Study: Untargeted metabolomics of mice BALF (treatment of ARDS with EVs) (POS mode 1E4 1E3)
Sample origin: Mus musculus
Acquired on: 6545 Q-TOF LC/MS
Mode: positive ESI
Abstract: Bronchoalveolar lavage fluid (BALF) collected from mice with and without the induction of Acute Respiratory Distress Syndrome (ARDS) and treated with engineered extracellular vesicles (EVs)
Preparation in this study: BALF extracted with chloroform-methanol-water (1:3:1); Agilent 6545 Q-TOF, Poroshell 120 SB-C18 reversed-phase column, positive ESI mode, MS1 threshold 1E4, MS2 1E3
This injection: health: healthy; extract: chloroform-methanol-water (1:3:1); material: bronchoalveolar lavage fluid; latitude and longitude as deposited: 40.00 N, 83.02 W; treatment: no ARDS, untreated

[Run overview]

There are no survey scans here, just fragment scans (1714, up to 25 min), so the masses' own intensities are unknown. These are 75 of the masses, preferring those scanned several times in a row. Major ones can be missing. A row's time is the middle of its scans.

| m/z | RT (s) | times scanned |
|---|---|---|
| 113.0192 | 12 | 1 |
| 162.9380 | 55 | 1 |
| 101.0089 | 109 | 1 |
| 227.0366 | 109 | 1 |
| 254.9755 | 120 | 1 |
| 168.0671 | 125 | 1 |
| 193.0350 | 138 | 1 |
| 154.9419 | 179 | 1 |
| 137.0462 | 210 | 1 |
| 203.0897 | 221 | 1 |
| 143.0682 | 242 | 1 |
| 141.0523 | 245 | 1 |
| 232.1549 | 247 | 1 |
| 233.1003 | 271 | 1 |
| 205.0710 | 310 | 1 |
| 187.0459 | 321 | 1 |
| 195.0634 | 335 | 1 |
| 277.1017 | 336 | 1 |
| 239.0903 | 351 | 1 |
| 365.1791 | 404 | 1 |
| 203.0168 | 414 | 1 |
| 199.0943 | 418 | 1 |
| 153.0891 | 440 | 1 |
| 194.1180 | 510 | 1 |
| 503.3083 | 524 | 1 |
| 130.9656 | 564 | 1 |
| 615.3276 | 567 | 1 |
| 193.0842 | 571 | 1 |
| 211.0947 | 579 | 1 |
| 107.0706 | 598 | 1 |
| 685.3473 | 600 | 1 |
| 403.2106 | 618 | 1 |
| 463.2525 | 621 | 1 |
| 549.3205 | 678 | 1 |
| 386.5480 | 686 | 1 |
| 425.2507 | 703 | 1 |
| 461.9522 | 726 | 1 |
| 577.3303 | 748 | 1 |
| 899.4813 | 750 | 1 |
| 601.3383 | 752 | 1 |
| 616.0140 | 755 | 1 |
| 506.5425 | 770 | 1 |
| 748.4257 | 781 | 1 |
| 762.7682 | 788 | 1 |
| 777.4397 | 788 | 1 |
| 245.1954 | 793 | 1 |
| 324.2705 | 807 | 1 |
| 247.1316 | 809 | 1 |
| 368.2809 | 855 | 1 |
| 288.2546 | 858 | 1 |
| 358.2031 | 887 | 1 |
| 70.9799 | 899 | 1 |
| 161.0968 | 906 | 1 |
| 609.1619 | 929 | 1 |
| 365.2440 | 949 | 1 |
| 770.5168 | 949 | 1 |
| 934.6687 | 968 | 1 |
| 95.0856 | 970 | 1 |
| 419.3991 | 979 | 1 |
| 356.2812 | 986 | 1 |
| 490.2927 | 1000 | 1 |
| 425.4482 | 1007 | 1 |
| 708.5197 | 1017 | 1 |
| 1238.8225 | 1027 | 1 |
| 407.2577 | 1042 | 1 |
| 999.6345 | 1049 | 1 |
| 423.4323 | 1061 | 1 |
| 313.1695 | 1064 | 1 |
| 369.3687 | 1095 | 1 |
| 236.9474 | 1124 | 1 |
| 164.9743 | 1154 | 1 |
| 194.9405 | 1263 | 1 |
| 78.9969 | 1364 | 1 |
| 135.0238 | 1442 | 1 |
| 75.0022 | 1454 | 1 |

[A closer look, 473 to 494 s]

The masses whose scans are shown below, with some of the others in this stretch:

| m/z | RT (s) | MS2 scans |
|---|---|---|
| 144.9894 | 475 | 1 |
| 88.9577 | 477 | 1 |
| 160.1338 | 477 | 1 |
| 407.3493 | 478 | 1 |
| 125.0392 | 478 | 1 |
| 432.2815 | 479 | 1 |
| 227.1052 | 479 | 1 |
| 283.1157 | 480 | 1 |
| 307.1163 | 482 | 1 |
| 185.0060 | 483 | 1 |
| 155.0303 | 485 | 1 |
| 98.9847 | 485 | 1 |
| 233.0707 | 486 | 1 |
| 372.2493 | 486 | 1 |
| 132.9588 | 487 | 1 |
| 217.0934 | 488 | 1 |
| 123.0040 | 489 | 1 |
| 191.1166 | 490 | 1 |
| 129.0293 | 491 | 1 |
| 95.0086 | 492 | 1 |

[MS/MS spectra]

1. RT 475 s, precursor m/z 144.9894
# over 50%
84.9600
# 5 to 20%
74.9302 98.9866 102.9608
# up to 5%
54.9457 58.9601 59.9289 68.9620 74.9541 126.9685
Likely inorganic or metal-containing ion. Confidence 0.80.

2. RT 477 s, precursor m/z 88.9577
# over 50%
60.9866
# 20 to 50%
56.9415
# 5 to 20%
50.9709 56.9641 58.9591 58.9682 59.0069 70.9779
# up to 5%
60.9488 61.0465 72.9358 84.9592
Likely inorganic or metal-containing ion. Confidence 0.80.

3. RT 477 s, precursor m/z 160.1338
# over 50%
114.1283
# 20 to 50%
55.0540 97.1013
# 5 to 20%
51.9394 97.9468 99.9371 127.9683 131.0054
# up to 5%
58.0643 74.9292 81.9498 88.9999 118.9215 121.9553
Ion formula C8H18NO2+; adduct and structure open. Confidence 0.97. Class: Carboxylic acids and derivatives. A better scan would help confirm this.
Assigned peaks:
m/z 55.0540 C4H7+
m/z 97.1013 C7H13+ loss of CH5NO2
m/z 114.1283 C7H16N+ loss of CH2O2

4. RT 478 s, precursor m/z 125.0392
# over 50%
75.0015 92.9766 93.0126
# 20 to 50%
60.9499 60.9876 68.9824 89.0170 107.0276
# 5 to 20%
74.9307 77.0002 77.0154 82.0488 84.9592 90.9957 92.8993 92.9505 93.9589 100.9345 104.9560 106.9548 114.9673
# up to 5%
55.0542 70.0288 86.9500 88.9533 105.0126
Likely aluminium adduct ion: AlC2H10O4+. Confidence 0.68.

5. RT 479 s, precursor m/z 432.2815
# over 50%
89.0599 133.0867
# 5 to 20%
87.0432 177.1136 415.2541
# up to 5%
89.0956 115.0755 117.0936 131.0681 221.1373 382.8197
[M+NH4]+ of C18H38O10, probably Nonaethylene glycol, OCCOCCOCCOCCOCCOCCOCCOCCOCCO. Confidence 0.88. Class: Organooxygen compounds.
Assigned peaks:
m/z 87.0432 C4H7O2+
m/z 89.0599 C4H9O2+ (*CCOCCO)
m/z 133.0867 C6H13O3+ (*CCOCCOCCO)
m/z 177.1136 C8H17O4+ (*CCOCCOCCOCCO)
m/z 415.2541 C18H39O10+ loss of NH3
Candidates for C18H38O10 [M+NH4]+, with the chance of each:
Nonaethylene glycol, OCCOCCOCCOCCOCCOCCOCCOCCOCCO (88%)
none of these (12%)

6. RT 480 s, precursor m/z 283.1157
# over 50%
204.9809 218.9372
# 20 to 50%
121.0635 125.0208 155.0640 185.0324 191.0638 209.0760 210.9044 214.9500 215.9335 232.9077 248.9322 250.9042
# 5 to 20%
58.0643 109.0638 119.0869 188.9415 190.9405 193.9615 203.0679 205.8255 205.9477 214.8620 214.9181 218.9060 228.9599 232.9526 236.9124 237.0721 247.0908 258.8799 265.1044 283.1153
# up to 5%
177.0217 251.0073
Neutral losses: C2H6O to 237.0721.

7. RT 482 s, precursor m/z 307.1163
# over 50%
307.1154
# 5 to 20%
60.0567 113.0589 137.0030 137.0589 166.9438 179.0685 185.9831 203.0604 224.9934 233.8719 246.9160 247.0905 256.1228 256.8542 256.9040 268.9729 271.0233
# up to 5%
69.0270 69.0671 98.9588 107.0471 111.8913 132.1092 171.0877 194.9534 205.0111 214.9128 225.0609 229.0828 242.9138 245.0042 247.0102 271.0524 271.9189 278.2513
Tentative composition C14H20NaO6+.

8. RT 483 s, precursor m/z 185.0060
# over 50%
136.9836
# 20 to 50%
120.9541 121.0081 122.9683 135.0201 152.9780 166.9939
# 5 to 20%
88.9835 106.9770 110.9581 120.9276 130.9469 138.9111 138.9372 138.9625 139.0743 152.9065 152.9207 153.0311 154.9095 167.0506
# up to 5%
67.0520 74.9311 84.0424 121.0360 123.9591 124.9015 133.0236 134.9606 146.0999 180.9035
Likely inorganic or metal-containing ion. Confidence 0.80.

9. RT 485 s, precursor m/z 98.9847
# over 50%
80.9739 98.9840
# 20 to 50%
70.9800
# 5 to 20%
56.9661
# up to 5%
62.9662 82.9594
Likely inorganic or metal-containing ion. Confidence 0.80.

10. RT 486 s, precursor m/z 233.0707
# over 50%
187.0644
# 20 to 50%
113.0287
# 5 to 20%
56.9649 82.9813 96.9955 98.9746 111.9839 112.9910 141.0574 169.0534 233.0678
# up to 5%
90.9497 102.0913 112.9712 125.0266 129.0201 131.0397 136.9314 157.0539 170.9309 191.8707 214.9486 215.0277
Likely calcium adduct ion: CaC8H17O5+. Confidence 0.60.

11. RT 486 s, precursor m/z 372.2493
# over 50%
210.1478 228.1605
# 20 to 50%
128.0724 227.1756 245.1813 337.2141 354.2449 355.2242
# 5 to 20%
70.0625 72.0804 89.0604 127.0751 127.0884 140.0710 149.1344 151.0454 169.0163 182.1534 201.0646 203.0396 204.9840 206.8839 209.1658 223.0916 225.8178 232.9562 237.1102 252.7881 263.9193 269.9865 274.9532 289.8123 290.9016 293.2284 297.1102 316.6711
Candidate ion formulas, none certain: C18H34N3O5+ 0.51. The first would be C18H33N3O5 as [M+H]+. Assuming C18H34N3O5+: peaks explained: 355.2242 C18H31N2O5+, 337.2141 C18H29N2O4+, 228.1605 C12H22NO3+, 227.1756 C12H23N2O2+, 210.1478 C12H20NO2+, 209.1658 C12H21N2O+, 182.1534 C11H20NO+, 140.0710 C7H10NO2+, 127.0751 C7H11O2+, 72.0804 C4H10N+.

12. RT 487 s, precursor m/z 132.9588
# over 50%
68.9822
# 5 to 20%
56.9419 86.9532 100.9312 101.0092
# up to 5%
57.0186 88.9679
Likely inorganic or metal-containing ion. Confidence 0.80.

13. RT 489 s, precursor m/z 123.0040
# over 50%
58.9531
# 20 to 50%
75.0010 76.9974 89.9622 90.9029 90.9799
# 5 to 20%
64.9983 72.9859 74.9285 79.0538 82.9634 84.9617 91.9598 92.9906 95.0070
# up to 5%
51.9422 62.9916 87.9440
Neutral losses: CH2O2 to 76.9974, CH4S to 75.0010.

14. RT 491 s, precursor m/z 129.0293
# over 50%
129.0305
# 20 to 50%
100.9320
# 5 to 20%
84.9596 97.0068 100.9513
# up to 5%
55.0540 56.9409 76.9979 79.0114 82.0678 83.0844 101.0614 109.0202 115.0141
Likely inorganic or metal-containing ion. A better scan would help confirm this. Confidence 0.64.

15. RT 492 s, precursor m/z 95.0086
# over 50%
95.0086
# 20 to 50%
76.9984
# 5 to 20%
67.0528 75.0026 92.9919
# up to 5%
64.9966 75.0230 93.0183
Neutral losses: H2O to 76.9984, HF to 75.0026, CH2O to 64.9966.

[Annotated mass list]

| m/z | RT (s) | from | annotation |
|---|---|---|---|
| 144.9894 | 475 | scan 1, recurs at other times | probably an inorganic or metal-containing ion (perhaps background, or a peak's tail) |
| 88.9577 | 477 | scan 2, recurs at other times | probably an inorganic or metal-containing ion (perhaps background, or a peak's tail) |
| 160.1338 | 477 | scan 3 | probably C8H18NO2+ |
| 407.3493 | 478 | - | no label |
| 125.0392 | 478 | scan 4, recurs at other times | probably an aluminium adduct ion (perhaps background, or a peak's tail) |
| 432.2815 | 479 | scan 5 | likely Nonaethylene glycol, C18H38O10 [M+NH4]+, usually a lab contaminant |
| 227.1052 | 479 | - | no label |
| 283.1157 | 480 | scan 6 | no label |
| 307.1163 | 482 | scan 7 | tentatively C14H20NaO6+ |
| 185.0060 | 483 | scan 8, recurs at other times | probably an inorganic or metal-containing ion (perhaps background, or a peak's tail) |
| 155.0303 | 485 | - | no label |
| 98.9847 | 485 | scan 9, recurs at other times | probably an inorganic or metal-containing ion (perhaps background, or a peak's tail) |
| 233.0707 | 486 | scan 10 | probably a calcium adduct ion |
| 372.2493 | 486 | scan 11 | no label |
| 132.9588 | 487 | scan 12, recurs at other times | probably an inorganic or metal-containing ion (perhaps background, or a peak's tail) |
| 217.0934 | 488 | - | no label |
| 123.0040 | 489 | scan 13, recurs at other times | no label (perhaps background, or a peak's tail) |
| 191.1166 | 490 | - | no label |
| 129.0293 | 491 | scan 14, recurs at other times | probably an inorganic or metal-containing ion (perhaps background, or a peak's tail) |
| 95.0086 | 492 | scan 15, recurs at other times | no label (perhaps background, or a peak's tail) |